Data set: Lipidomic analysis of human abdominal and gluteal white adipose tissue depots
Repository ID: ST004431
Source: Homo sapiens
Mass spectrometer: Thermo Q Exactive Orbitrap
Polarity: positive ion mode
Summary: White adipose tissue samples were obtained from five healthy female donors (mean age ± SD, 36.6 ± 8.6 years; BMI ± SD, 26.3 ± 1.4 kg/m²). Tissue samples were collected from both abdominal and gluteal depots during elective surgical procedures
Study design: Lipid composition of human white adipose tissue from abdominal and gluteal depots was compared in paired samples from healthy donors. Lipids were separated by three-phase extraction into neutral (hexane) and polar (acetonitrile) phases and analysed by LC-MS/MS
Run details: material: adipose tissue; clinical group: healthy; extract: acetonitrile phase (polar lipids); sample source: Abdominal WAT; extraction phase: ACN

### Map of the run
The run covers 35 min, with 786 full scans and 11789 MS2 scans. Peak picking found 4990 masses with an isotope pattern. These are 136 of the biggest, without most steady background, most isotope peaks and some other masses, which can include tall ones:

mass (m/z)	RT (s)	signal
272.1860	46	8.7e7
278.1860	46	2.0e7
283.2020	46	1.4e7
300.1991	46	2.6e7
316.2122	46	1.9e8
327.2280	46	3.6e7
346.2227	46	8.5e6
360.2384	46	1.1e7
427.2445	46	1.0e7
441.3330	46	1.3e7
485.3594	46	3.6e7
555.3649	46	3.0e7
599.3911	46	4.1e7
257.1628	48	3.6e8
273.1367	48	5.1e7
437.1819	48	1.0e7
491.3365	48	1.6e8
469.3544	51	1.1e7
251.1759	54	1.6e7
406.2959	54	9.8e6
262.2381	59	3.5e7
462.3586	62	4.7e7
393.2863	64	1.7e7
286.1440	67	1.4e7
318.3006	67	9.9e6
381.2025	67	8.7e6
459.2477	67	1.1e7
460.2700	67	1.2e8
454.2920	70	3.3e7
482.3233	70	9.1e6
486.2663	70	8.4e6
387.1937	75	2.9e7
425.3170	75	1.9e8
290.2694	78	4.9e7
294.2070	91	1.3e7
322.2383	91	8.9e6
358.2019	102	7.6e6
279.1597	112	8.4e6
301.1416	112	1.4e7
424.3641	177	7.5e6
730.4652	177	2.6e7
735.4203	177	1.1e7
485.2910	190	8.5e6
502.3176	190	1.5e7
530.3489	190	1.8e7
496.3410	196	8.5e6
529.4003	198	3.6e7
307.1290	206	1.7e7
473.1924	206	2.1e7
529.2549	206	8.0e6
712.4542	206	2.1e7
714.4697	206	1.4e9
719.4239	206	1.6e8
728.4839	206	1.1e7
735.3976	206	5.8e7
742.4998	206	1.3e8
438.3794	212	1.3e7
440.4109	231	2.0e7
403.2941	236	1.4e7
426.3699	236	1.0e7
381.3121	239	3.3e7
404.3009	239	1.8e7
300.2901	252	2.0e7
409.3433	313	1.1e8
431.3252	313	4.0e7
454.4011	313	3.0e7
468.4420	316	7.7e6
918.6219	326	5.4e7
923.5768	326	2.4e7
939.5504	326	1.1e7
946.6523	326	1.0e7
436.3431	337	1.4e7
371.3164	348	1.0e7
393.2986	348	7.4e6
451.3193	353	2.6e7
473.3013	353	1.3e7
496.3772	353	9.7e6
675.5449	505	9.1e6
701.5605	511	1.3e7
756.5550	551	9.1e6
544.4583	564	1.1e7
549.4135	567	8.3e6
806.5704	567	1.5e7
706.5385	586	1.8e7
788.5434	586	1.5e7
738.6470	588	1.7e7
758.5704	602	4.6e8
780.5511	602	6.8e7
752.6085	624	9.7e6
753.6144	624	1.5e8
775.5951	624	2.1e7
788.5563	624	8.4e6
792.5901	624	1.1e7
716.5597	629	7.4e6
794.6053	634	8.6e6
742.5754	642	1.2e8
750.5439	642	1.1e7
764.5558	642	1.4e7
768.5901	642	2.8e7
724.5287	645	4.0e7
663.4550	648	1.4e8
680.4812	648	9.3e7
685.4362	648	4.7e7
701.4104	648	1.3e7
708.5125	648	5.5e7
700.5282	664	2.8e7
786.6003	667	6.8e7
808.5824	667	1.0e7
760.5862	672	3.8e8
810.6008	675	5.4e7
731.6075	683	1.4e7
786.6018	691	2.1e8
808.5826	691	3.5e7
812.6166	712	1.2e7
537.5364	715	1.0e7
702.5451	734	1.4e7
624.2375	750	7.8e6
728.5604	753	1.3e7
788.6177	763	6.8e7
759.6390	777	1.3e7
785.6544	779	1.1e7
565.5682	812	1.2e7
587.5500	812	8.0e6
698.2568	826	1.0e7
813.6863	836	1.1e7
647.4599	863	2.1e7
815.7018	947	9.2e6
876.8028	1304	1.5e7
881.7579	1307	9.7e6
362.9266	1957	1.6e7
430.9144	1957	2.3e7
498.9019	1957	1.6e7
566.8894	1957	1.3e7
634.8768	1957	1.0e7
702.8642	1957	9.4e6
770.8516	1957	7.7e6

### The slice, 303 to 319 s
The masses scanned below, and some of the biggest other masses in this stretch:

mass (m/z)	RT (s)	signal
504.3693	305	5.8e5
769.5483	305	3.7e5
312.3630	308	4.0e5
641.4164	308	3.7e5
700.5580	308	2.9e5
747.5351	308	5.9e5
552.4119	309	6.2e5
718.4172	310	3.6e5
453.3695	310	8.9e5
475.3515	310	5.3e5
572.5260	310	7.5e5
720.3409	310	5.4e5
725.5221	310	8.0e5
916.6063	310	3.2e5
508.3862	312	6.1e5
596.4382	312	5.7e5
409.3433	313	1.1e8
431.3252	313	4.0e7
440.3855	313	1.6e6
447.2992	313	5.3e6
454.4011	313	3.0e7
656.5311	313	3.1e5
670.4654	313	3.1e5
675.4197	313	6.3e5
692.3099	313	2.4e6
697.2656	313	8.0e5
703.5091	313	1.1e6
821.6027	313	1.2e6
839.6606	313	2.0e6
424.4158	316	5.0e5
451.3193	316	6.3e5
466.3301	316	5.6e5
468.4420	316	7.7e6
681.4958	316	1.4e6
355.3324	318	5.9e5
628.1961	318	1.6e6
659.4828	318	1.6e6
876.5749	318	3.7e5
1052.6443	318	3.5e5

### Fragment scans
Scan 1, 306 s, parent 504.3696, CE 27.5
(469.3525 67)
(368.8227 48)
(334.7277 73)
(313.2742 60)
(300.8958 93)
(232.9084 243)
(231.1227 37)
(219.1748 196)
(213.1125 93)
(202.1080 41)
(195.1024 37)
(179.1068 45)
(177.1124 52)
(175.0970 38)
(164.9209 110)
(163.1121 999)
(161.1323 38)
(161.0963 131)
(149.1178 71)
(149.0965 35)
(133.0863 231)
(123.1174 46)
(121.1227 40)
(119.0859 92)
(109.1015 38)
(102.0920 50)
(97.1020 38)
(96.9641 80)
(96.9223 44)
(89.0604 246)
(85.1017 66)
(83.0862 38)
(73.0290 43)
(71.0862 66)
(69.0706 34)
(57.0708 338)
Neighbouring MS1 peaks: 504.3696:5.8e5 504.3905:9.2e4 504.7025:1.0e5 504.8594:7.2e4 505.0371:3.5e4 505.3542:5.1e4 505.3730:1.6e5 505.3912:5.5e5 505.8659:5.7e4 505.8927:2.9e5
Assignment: Small ions: 163.1121 C11H15O+, 149.1178 C7H17O3+, 133.0863 C6H13O3+, 119.0859 C9H11+, 102.0920 C5H12NO+, 89.0604 C4H9O2+, 85.1017 C6H13+, 71.0862 C5H11+.

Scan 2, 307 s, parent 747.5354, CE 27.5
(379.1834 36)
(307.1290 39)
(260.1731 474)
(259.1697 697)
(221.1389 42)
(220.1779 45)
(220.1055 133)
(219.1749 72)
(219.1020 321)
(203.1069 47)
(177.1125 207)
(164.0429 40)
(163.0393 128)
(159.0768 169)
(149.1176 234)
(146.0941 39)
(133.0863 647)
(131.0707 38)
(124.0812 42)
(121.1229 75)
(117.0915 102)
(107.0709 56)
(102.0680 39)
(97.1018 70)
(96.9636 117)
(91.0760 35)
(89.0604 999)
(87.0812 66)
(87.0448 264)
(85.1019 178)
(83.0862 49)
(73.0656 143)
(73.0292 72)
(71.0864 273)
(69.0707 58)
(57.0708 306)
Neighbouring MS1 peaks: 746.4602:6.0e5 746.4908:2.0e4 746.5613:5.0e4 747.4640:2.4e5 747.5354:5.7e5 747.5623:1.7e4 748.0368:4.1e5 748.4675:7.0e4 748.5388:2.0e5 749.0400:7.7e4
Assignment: Small ions: 159.0768 C6H11N2O3+, 149.1176 C7H17O3+, 133.0863 C6H13O3+, 117.0915 C6H13O2+, 107.0709 C4H11O3+, 97.1018 C7H13+, 89.0604 C4H9O2+, 87.0812 C5H11O+, 87.0448 C4H7O2+, 85.1019 C6H13+, 73.0656 C4H9O+, 73.0292 C3H5O2+, 71.0864 C5H11+, 69.0707 C5H9+.

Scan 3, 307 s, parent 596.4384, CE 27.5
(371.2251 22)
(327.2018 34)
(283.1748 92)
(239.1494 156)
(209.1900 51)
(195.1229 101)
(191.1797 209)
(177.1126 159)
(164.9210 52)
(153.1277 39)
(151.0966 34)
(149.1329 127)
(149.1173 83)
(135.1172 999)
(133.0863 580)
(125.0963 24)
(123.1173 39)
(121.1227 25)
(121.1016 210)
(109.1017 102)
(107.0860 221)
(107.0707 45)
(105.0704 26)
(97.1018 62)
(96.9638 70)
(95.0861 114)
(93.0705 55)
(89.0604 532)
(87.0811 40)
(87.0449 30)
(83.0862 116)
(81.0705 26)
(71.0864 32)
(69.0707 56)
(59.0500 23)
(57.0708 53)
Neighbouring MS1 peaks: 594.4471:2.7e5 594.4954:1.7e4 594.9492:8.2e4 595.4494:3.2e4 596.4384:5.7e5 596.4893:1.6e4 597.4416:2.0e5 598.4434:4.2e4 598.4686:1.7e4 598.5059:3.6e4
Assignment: Ion formula probably C30H62NO10+. Confidence 0.52.
Assigned peaks: 239.1494 = C10H23O6+ | 209.1900 = C14H25O+ | 195.1229 = C8H19O5+ | 191.1797 = C14H23+ | 177.1126 = C8H17O4+ | 149.1329 = C11H17+ | 149.1173 = C7H17O3+ | 135.1172 = C10H15+ | 133.0863 = C6H13O3+ | 121.1016 = C9H13+ | 109.1017 = C8H13+ | 107.0860 = C8H11+ | 107.0707 = C4H11O3+ | 97.1018 = C7H13+ | 95.0861 = C7H11+ | 93.0705 = C7H9+ | 89.0604 = C4H9O2+ | 87.0811 = C5H11O+ | 83.0862 = C6H11+ | 69.0707 = C5H9+ | 57.0708 = C4H9+

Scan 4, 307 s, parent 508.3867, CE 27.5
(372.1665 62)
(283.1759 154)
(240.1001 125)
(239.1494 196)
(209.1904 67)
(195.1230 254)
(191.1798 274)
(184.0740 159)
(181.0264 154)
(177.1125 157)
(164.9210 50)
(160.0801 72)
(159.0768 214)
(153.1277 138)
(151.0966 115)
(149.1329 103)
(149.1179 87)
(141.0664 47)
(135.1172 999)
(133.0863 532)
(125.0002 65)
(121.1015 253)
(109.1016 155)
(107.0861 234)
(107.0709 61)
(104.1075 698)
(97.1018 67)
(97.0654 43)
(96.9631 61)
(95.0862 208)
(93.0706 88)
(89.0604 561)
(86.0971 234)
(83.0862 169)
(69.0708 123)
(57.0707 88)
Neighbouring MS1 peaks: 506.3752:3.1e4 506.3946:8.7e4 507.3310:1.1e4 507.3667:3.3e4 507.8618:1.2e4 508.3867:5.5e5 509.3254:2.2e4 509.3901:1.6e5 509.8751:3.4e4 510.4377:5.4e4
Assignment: Ion formula probably C26H54NO8+. A better scan would help confirm this. Confidence 0.76.
Assigned peaks: 283.1759 = C12H27O7+ | 240.1001 = C12H16O5+• | 239.1494 = C10H23O6+ | 209.1904 = C14H25O+ | 195.1230 = C8H19O5+ | 191.1798 = C14H23+ | 177.1125 = C8H17O4+ | 153.1277 = C10H17O+ | 151.0966 = C6H15O4+ | 149.1329 = C11H17+ | 149.1179 = C7H17O3+ | 135.1172 = C10H15+ | 133.0863 = C6H13O3+ | 121.1015 = C9H13+ | 109.1016 = C8H13+ | 107.0861 = C8H11+ | 107.0709 = C4H11O3+ | 97.1018 = C7H13+ | 97.0654 = C6H9O+ | 95.0862 = C7H11+ | 93.0706 = C7H9+ | 89.0604 = C4H9O2+ | 83.0862 = C6H11+ | 69.0708 = C5H9+ | 57.0707 = C4H9+

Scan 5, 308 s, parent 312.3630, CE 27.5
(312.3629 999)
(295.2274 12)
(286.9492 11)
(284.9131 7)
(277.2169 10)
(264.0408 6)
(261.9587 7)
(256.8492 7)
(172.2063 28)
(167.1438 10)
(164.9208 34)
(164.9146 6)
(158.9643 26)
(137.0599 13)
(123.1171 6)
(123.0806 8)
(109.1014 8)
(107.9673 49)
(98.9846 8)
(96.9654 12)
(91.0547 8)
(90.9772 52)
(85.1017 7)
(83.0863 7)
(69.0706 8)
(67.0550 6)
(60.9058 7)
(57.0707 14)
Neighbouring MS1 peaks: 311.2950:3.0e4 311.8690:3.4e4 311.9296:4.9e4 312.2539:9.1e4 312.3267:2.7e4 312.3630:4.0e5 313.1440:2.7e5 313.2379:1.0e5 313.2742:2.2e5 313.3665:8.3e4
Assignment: Ion formula probably C21H46N+. The call may need more than this one scan.

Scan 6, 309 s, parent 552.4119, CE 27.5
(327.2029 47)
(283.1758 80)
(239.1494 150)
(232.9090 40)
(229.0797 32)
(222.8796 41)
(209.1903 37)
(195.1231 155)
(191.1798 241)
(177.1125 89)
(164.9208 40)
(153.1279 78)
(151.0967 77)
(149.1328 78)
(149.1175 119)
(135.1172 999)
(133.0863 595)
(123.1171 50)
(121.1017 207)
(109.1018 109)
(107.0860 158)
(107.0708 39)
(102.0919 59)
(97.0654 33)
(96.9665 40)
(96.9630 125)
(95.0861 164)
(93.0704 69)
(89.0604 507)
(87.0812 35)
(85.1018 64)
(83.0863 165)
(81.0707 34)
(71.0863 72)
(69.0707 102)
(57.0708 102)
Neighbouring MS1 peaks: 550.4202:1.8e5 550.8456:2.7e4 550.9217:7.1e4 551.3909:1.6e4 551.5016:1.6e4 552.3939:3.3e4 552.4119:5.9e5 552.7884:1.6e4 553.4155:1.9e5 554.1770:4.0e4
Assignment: Ion formula probably C28H58NO9+. Confidence 0.64.
Assigned peaks: 327.2029 = C14H31O8+ | 283.1758 = C12H27O7+ | 239.1494 = C10H23O6+ | 195.1231 = C8H19O5+ | 191.1798 = C14H23+ | 177.1125 = C8H17O4+ | 153.1279 = C10H17O+ | 151.0967 = C6H15O4+ | 149.1328 = C11H17+ | 149.1175 = C7H17O3+ | 135.1172 = C10H15+ | 133.0863 = C6H13O3+ | 123.1171 = C9H15+ | 121.1017 = C9H13+ | 109.1018 = C8H13+ | 107.0860 = C8H11+ | 95.0861 = C7H11+ | 93.0704 = C7H9+ | 89.0604 = C4H9O2+ | 85.1018 = C6H13+ | 83.0863 = C6H11+ | 71.0863 = C5H11+ | 69.0707 = C5H9+ | 57.0708 = C4H9+

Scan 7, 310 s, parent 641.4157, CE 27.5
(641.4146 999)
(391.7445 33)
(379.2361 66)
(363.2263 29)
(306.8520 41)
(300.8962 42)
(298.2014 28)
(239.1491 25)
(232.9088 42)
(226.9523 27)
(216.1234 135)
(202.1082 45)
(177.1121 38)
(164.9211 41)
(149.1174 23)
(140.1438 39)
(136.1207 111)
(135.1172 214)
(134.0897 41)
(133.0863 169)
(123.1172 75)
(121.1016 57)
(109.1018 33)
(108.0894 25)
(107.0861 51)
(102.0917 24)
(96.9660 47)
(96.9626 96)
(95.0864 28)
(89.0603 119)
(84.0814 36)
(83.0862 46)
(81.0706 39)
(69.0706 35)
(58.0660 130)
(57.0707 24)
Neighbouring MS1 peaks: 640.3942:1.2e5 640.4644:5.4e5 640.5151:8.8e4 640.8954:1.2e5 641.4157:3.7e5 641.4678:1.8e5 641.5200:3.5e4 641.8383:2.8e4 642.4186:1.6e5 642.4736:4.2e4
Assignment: Small ions: 149.1174 C7H17O3+, 140.1438 C9H18N+, 135.1172 C10H15+, 133.0863 C6H13O3+, 123.1172 C9H15+, 121.1016 C9H13+, 109.1018 C8H13+, 107.0861 C8H11+, 102.0917 C5H12NO+, 95.0864 C7H11+, 89.0603 C4H9O2+, 84.0814 C5H10N+, 83.0862 C6H11+, 81.0706 C6H9+, 69.0706 C5H9+.

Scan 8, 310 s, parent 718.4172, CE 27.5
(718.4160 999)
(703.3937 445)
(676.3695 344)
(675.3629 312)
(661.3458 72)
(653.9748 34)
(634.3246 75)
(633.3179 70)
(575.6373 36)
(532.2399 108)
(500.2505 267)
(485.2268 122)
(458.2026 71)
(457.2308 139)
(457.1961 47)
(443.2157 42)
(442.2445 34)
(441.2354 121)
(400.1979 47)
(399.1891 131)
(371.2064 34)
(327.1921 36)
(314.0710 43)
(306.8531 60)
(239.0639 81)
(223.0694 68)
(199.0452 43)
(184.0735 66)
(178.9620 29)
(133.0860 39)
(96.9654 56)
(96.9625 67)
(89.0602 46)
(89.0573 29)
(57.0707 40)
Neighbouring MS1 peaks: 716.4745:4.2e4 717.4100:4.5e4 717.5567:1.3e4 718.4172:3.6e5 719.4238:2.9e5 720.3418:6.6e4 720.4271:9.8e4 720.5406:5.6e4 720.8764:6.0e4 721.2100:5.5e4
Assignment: Small ions: 133.0860 C6H13O3+, 89.0602 C4H9O2+.

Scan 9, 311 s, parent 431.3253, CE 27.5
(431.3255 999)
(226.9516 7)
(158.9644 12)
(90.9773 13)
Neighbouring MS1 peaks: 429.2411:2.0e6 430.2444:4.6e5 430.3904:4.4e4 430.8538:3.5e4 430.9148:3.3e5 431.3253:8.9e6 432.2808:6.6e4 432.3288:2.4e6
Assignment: The ion is C24H44N2NaO3+. Another ion of the same compound would help confirm this.

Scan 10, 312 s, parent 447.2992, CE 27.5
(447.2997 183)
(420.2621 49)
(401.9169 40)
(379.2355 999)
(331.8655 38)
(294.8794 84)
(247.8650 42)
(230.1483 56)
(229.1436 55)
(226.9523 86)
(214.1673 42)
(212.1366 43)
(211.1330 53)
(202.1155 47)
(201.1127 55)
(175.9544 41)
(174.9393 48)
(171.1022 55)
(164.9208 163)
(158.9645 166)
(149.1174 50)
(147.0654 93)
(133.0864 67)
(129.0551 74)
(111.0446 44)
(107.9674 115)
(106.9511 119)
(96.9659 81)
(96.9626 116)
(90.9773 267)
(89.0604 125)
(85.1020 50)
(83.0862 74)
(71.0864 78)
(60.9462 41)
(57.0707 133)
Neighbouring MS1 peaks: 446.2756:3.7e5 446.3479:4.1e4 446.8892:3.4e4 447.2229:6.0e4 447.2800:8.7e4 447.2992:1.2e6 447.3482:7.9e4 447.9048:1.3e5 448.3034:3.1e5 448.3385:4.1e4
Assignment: Comes out with scan 9, and the two masses fit one molecule, C24H44N2O3, as [M+Na]+ there and [M+K]+ here. That would make the ion C24H44KN2O3+.

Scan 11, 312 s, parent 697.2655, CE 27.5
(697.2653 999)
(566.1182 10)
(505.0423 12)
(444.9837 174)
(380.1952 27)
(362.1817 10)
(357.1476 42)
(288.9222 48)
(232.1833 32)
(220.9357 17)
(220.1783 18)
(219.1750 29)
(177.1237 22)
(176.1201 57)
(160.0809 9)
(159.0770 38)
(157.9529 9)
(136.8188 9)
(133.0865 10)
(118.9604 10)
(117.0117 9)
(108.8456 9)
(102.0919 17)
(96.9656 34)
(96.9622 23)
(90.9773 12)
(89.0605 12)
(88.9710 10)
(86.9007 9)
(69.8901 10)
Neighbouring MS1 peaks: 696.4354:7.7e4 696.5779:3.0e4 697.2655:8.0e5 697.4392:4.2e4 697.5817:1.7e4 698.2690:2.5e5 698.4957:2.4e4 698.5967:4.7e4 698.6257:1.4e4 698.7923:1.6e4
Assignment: Small ions: 159.0770 C6H11N2O3+, 133.0865 C6H13O3+, 102.0919 C5H12NO+, 89.0605 C4H9O2+.

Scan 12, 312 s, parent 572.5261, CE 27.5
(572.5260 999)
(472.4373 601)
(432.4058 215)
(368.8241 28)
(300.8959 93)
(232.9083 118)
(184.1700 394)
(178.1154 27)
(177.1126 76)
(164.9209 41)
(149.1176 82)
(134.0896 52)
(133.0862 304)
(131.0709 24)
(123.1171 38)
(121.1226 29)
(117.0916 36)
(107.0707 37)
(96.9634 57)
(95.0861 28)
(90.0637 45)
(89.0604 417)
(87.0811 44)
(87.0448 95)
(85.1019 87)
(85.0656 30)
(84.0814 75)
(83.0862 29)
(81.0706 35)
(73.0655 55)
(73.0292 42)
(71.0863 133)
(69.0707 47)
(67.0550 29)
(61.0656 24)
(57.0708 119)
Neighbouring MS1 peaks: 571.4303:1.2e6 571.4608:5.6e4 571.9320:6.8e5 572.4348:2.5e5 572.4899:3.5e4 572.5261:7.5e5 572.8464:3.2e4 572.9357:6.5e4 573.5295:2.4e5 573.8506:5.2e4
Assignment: Ion formula probably C34H70NO5+. Confidence 0.53.
Assigned peaks: 572.5260 = C34H70NO5+ (precursor) | 472.4373 = C28H58NO4+ | 432.4058 = C25H54NO4+ | 184.1700 = C11H22NO+ | 149.1176 = C7H17O3+ | 123.1171 = C9H15+ | 117.0916 = C6H13O2+ | 107.0707 = C4H11O3+ | 95.0861 = C7H11+ | 87.0811 = C5H11O+ | 87.0448 = C4H7O2+ | 85.1019 = C6H13+ | 85.0656 = C5H9O+ | 84.0814 = C5H10N+ | 83.0862 = C6H11+ | 81.0706 = C6H9+ | 73.0655 = C4H9O+ | 73.0292 = C3H5O2+ | 71.0863 = C5H11+ | 69.0707 = C5H9+ | 67.0550 = C5H7+ | 61.0656 = C3H9O+ | 57.0708 = C4H9+

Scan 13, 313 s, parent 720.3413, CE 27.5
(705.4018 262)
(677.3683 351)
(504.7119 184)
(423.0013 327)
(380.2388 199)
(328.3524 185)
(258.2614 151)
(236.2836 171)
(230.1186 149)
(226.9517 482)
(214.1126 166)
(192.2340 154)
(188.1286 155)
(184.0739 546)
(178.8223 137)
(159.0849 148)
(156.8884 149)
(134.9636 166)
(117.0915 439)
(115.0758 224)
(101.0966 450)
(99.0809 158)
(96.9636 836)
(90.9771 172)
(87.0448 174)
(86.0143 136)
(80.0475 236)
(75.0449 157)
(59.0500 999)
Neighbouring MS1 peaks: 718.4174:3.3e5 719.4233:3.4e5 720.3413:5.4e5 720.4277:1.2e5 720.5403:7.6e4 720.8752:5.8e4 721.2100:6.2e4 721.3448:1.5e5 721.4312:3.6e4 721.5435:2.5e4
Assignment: Small ions: 117.0915 C6H13O2+, 115.0758 C6H11O2+, 101.0966 C6H13O+, 99.0809 C6H11O+, 87.0448 C4H7O2+, 75.0449 C3H7O2+, 59.0500 C3H7O+.

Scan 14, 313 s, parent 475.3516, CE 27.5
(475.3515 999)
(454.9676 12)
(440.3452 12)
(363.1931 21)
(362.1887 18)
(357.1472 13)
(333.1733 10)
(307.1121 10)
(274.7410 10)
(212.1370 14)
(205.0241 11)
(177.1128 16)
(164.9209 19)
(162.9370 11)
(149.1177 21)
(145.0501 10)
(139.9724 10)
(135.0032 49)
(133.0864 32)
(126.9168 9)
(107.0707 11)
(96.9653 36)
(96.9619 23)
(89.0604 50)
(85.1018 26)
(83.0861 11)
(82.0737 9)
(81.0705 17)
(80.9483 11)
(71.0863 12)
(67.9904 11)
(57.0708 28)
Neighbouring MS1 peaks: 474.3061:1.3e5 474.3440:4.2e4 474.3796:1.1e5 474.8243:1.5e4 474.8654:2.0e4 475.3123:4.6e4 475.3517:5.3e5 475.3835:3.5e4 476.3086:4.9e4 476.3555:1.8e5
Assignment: Small ions: 149.1177 C7H17O3+, 145.0501 C6H9O4+, 133.0864 C6H13O3+, 107.0707 C4H11O3+, 89.0604 C4H9O2+, 85.1018 C6H13+, 83.0861 C6H11+, 81.0705 C6H9+, 71.0863 C5H11+.

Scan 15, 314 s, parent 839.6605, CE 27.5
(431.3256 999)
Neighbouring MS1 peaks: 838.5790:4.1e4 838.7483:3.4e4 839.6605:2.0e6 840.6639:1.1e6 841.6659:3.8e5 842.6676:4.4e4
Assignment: Appears at about the same time as scan 9, and the two masses fit one molecule, C24H44N2O3, as [M+Na]+ there and [2M+Na]+ here. The ion is then C48H88N4NaO6+.

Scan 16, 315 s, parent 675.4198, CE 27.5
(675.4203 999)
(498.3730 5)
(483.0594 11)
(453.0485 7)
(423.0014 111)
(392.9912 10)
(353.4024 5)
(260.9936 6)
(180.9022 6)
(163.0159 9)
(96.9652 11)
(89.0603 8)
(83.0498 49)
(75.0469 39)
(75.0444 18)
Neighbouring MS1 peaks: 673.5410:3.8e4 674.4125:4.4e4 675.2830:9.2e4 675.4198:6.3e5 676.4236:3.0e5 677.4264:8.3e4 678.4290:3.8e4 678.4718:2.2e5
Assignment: Small ions: 89.0603 C4H9O2+, 83.0498 C5H7O+, 75.0444 C3H7O2+.

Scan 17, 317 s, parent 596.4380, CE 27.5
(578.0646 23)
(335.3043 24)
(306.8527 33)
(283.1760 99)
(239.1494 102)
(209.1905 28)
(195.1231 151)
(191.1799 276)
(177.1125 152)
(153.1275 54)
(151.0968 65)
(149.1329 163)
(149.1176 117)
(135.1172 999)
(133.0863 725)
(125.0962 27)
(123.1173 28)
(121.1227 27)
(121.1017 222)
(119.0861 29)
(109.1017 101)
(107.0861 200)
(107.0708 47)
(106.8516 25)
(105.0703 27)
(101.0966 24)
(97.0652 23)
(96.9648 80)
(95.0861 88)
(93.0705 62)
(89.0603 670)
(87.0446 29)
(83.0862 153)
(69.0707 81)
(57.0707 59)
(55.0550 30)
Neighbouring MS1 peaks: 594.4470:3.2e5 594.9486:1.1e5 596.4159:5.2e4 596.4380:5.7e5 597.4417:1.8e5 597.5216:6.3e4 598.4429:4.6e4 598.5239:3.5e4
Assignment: Ion formula probably C30H62NO10+. Confidence 0.52.
Assigned peaks: 283.1760 = C12H27O7+ | 239.1494 = C10H23O6+ | 195.1231 = C8H19O5+ | 191.1799 = C14H23+ | 177.1125 = C8H17O4+ | 153.1275 = C10H17O+ | 151.0968 = C6H15O4+ | 149.1329 = C11H17+ | 149.1176 = C7H17O3+ | 135.1172 = C10H15+ | 133.0863 = C6H13O3+ | 121.1017 = C9H13+ | 109.1017 = C8H13+ | 107.0861 = C8H11+ | 107.0708 = C4H11O3+ | 95.0861 = C7H11+ | 93.0705 = C7H9+ | 89.0603 = C4H9O2+ | 83.0862 = C6H11+ | 69.0707 = C5H9+ | 57.0707 = C4H9+

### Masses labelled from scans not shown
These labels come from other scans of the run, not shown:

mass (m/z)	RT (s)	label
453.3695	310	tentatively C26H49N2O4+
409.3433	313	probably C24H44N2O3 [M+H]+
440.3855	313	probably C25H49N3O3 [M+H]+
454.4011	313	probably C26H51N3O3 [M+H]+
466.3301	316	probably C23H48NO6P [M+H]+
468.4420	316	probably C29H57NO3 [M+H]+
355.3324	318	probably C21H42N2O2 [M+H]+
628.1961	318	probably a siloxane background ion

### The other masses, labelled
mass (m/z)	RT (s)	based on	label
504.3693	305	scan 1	unknown
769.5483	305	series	probably an ethoxylated polymer, in a series 44.026 Da apart in neutral mass
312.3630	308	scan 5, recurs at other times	tentatively C21H46N+ (perhaps background, or a peak's tail)
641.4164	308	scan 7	unknown
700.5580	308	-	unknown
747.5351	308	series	probably an ethoxylated polymer, in a series 44.026 Da apart in neutral mass
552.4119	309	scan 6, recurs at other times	tentatively C28H58NO9+ (perhaps background, or a peak's tail)
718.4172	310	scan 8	unknown
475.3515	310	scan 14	unknown
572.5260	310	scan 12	tentatively C34H70NO5+
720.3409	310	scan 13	unknown
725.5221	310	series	probably an ethoxylated polymer, in a series 44.026 Da apart in neutral mass
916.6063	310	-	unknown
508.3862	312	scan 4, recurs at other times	tentatively C26H54NO8+ (perhaps background, or a peak's tail)
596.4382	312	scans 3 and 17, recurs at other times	tentatively C30H62NO10+ (perhaps background, or a peak's tail)
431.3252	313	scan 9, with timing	probably [M+Na]+ of the molecule that gives 409.3433 (C24H44N2O3)
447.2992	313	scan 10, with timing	probably [M+K]+ of the molecule that gives 409.3433 (C24H44N2O3)
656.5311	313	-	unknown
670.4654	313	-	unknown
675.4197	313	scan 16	unknown
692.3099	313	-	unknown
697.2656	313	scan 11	unknown
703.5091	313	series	probably an ethoxylated polymer, in a series 44.026 Da apart in neutral mass
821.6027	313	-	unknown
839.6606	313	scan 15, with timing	probably [2M+Na]+ of the molecule that gives 409.3433 (C24H44N2O3)
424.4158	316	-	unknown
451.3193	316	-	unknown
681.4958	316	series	probably an ethoxylated polymer, in a series 44.026 Da apart in neutral mass
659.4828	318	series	probably an ethoxylated polymer, in a series 44.026 Da apart in neutral mass
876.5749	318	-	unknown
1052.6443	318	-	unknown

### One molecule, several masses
- At 313 s, 4 masses probably come from one molecule, C24H44N2O3: 409.3433 [M+H]+, 431.3252 [M+Na]+, 447.2992 [M+K]+ and 839.6606 [2M+Na]+.